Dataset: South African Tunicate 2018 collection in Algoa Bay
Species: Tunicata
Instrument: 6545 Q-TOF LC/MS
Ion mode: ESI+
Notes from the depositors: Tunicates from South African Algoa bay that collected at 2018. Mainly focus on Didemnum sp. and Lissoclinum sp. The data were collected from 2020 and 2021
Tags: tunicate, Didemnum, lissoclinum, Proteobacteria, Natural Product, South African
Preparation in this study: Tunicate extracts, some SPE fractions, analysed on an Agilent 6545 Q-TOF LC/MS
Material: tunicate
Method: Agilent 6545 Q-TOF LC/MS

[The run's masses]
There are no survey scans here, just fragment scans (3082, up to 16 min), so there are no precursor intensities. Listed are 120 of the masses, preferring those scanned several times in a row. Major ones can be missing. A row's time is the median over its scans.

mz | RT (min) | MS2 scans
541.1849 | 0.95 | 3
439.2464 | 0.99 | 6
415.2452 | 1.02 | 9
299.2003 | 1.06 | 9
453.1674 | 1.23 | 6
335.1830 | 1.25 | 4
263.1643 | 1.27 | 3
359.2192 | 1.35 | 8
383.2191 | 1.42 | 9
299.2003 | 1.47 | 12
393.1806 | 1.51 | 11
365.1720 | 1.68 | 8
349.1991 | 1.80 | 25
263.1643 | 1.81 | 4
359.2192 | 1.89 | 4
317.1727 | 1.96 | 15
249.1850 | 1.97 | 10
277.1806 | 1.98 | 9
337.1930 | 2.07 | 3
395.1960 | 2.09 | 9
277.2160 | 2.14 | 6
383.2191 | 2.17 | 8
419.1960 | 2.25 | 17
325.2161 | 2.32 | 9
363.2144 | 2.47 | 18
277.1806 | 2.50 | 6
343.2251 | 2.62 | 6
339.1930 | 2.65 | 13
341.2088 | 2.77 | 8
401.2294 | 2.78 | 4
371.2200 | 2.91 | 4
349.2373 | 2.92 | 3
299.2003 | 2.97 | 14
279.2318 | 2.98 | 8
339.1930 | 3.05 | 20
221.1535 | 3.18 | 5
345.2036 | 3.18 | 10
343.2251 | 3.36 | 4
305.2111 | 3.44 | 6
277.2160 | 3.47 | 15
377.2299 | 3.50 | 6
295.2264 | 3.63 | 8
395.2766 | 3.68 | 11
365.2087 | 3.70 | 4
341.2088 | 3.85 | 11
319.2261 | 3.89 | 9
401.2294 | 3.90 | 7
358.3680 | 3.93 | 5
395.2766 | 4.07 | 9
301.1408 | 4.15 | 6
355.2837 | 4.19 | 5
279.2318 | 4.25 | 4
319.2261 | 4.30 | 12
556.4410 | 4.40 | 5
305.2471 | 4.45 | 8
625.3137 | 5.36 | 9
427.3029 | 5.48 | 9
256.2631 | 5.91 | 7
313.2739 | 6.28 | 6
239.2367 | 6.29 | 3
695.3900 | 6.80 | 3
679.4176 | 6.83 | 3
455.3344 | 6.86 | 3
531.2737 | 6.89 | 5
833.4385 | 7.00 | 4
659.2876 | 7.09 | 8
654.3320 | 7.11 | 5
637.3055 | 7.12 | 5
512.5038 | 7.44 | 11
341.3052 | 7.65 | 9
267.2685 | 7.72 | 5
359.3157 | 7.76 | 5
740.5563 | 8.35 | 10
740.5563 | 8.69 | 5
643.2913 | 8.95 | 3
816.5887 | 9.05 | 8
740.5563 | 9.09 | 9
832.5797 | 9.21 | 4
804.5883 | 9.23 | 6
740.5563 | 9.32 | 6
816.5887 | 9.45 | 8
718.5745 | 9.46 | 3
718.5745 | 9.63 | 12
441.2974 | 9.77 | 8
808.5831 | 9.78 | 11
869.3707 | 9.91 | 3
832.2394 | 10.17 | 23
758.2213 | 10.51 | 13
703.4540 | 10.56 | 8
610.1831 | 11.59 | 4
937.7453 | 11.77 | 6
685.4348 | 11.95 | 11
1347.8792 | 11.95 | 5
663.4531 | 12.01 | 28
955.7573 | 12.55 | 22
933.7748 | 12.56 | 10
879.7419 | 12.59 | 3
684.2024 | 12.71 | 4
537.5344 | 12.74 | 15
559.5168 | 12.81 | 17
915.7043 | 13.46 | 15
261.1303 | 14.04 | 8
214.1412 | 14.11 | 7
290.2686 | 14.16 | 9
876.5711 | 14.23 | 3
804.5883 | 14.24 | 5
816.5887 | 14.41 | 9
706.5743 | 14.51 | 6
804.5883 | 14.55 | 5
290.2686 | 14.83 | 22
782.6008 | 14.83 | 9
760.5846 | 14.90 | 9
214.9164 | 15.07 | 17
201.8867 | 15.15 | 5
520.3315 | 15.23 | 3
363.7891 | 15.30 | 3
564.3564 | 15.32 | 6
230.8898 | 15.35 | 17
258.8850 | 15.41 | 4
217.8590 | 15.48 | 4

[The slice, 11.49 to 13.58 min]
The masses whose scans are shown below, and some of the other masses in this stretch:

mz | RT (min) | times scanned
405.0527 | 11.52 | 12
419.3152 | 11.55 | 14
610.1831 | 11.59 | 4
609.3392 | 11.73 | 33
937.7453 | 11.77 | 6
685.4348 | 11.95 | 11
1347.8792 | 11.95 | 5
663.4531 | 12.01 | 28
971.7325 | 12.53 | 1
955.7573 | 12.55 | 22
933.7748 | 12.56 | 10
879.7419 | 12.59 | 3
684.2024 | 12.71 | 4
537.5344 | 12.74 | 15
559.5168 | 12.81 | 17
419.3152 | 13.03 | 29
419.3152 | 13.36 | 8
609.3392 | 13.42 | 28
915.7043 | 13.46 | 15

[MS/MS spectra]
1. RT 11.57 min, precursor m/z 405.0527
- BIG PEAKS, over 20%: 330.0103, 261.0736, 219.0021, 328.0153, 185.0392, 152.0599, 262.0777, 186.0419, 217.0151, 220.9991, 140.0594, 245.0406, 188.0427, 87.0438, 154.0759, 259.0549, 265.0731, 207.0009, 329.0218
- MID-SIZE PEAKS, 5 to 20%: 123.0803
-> Ion formula probably C24H18ClS2+. This scan alone may not settle the call. (p = 0.74).
Peak formulas, by exact mass: 217.0151: C12H9S2+; 219.0021: C12H8ClS+; 245.0406: C17H9S+; 261.0736: C18H13S+; 328.0153: C18H13ClS2+•; 329.0218: C18H14ClS2+

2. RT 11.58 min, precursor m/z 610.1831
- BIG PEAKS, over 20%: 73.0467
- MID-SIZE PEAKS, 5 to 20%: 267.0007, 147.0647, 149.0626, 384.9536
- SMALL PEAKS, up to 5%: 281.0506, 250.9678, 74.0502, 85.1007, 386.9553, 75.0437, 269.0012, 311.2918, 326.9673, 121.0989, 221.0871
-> Likely siloxane background ion. (p = 0.95)

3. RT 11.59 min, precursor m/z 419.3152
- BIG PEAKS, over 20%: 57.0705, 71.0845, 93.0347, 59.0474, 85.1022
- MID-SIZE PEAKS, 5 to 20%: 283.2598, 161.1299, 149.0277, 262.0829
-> Likely formula C26H42O4 ([M+H]+, ion C26H43O4+). This scan alone may not settle the call. (p = 0.88).
Candidates for C26H42O4 [M+H]+, with the chance of each: 0.16 Diisononyl phthalate, CC(C)CCCCCCOC(=O)c1ccccc1C(=O)OCCCCCCC(C)C; 0.07 CC(C)CCCCCCCOC(=O)c1ccccc1C(=O)OCCCCCC(C)C; 0.07 CC(C)CCCCCCCCOC(=O)c1ccccc1C(=O)OCCCCC(C)C; 0.06 Octyl decyl phthalate, CCCCCCCCCCOC(=O)c1ccccc1C(=O)OCCCCCCCC; 0.06 Bis(3,5,5-trimethylhexyl) phthalate, CC(CCOC(=O)c1ccccc1C(=O)OCCC(C)CC(C)(C)C)CC(C)(C)C; 0.58 something else
Peak formulas, by exact mass: 57.0705: C4H9+; 71.0845: C5H11+

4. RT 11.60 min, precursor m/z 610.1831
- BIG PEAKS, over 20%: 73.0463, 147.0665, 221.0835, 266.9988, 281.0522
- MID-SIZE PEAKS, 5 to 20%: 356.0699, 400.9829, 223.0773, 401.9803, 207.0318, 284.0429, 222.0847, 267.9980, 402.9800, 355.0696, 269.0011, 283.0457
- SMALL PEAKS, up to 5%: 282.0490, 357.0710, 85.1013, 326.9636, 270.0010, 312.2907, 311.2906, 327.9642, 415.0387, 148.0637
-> Likely siloxane background ion. (p = 0.95)

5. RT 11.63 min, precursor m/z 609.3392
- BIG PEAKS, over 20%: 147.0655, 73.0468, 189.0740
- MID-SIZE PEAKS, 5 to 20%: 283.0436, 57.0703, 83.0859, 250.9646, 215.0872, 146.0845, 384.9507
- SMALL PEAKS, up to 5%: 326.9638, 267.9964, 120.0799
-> Ion formula probably C34H50NaO8+. This scan alone may not settle the call. (p = 0.67).
Peak formulas, by exact mass: 57.0703: C4H9+; 83.0859: C6H11+; 147.0655: C6H11O4+; 189.0740: C6H14NaO5+

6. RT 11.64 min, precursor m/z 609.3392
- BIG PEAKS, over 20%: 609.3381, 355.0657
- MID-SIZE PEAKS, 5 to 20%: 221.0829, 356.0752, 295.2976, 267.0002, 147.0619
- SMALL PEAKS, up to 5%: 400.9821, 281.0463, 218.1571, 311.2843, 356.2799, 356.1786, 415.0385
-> Likely siloxane background ion. (p = 0.95)

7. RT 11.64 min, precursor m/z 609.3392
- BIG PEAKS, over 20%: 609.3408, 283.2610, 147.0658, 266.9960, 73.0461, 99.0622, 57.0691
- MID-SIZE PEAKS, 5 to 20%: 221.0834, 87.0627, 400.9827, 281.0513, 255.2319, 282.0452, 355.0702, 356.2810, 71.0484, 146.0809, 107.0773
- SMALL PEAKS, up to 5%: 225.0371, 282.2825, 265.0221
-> Fragments with one fitting formula: 146.0809 C6H12NO3+, 57.0691 C4H9+. No formula scored well. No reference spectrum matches.

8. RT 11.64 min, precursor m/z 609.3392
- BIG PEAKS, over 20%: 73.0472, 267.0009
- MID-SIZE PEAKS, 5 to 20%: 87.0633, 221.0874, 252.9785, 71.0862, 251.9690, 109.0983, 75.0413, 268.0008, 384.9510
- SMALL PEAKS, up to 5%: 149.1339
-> Likely siloxane background ion. This scan alone may not settle the call. (p = 0.93)

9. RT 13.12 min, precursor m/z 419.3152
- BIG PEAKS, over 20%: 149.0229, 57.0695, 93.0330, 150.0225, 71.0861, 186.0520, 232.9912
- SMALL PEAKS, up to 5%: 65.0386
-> Formula C26H42O4, ion [M+H]+. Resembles Diisononyl phthalate (CC(C)CCCCCCOC(=O)c1ccccc1C(=O)OCCCCCCC(C)C) but not peak for peak; possibly an isomer.
Peak formulas, by exact mass: 57.0695: C4H9+; 65.0386: C5H5+; 71.0861: C5H11+; 93.0330: C6H5O+; 149.0229: C8H5O3+

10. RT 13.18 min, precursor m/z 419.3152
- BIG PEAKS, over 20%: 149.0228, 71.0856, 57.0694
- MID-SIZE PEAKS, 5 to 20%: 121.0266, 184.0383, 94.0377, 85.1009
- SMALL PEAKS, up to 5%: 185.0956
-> Level 2: Diisononyl phthalate | C26H42O4 | [M+H]+ | C(CCCC(C)C)CCOC(=O)c1ccccc1C(=O)OCCCCCCC(C)C The spectrum does not separate it from Maxacalcitol (C=C1C(=CC=C2CCCC3(C)C2CCC3C(C)OCCC(C)(C)O)CC(O)CC1O).
Peak formulas, by exact mass: 57.0694: C4H9+; 71.0856: C5H11+; 85.1009: C6H13+; 149.0228: C8H5O3+

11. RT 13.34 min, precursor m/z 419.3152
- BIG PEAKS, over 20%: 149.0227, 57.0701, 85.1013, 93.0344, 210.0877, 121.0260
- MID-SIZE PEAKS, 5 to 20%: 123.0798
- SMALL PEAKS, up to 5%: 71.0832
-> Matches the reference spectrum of Diisononyl phthalate. Formula C26H42O4, ion [M+H]+, structure CC(C)CCCCCCOC(=O)c1ccccc1C(=O)OCCCCCCC(C)C. A positional isomer or stereoisomer could give the same spectrum.
Peak formulas, by exact mass: 57.0701: C4H9+; 85.1013: C6H13+; 93.0344: C6H5O+; 149.0227: C8H5O3+

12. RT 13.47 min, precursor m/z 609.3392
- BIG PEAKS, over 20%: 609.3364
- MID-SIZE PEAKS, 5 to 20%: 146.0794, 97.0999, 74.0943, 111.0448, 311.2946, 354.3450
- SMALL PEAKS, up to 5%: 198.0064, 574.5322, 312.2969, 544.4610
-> Ion formula probably C34H50NaO8+. This scan alone may not settle the call.

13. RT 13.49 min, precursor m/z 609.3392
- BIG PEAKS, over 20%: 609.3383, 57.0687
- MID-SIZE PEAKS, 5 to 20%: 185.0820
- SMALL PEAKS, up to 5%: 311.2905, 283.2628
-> The ion is C34H50NaO8+. Another ion of the same compound would help confirm this.

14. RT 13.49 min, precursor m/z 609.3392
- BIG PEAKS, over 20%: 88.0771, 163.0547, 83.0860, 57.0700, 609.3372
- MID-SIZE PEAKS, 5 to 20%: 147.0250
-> Ion formula probably C34H50NaO8+. This scan alone may not settle the call. (p = 0.70).
Peak formulas, by exact mass: 57.0700: C4H9+; 83.0860: C6H11+; 163.0547: C13H7+; 609.3372: precursor

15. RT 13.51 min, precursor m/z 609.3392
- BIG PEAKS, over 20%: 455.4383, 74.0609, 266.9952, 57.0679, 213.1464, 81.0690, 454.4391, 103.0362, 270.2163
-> Ion formula probably C34H50NaO8+. This scan alone may not settle the call. Much of the strong signal is not assigned to this ion.

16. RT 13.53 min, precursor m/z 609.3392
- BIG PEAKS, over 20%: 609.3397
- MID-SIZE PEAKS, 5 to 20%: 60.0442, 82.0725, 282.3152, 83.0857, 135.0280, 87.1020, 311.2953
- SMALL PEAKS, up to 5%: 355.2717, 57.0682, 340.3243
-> Ion formula probably C34H50NaO8+. This scan alone may not settle the call.

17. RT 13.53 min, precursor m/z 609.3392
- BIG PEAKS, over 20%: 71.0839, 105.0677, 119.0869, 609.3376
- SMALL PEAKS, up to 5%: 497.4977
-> Ion formula probably C34H50NaO8+. This scan alone may not settle the call.

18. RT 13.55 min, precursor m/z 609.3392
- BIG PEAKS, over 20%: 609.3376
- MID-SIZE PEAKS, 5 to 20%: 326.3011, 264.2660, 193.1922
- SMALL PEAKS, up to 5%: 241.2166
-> Ion formula probably C34H50NaO8+. This scan alone may not settle the call.

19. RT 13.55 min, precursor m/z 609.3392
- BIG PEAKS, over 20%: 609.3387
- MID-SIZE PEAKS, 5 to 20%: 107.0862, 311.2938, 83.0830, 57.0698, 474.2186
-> Ion formula probably C34H50NaO8+. This scan alone may not settle the call. (p = 0.71).
Peak formulas, by exact mass: 57.0698: C4H9+; 107.0862: C8H11+; 311.2938: C20H39O2+; 609.3387: precursor

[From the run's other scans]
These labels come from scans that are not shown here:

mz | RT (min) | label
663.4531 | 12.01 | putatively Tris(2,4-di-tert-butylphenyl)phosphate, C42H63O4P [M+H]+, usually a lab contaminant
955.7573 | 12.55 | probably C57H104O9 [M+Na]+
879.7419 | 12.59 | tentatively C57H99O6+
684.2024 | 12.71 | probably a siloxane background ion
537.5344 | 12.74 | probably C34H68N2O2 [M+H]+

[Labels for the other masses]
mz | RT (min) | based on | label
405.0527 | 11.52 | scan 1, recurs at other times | tentatively C24H18ClS2+ (perhaps background, or a peak's tail)
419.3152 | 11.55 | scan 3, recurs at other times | probably C26H42O4 [M+H]+ (perhaps background, or a peak's tail)
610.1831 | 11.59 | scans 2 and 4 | probably a siloxane background ion
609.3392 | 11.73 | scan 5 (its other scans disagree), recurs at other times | tentatively C34H50NaO8+ (perhaps background, or a peak's tail)
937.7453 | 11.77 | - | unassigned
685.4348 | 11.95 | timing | probably [M+Na]+ of the molecule that gives 663.4531 (putatively Tris(2,4-di-tert-butylphenyl)phosphate), usually a lab contaminant
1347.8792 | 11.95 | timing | probably [2M+Na]+ of the molecule that gives 663.4531 (putatively Tris(2,4-di-tert-butylphenyl)phosphate), usually a lab contaminant
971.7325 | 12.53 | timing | probably [M+K]+ of the molecule that gives 955.7573 (C57H104O9)
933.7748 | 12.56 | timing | probably [M+H]+ of the molecule that gives 955.7573 (C57H104O9)
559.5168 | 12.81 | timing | probably [M+Na]+ of the molecule that gives 537.5344 (C34H68N2O2)
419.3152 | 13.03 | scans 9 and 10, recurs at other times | putatively Diisononyl phthalate or an isomer, C26H42O4 [M+H]+, usually a lab contaminant (perhaps background, or a peak's tail)
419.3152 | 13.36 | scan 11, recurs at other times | putatively Diisononyl phthalate or an isomer, C26H42O4 [M+H]+, usually a lab contaminant (perhaps background, or a peak's tail)
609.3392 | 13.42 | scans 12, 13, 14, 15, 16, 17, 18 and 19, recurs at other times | tentatively C34H50NaO8+ (perhaps background, or a peak's tail)
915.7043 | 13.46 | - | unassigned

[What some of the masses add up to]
- At 12.01 min, 3 masses probably come from one molecule, putatively Tris(2,4-di-tert-butylphenyl)phosphate (C42H63O4P), usually a lab contaminant: 663.4531 [M+H]+, 685.4348 [M+Na]+ and 1347.8792 [2M+Na]+.
- At 12.55 min, 3 masses probably come from one molecule, C57H104O9: 955.7573 [M+Na]+, 933.7748 [M+H]+ and 971.7325 [M+K]+.
- At 12.74 min, 2 masses probably come from one molecule, C34H68N2O2: 537.5344 [M+H]+ and 559.5168 [M+Na]+.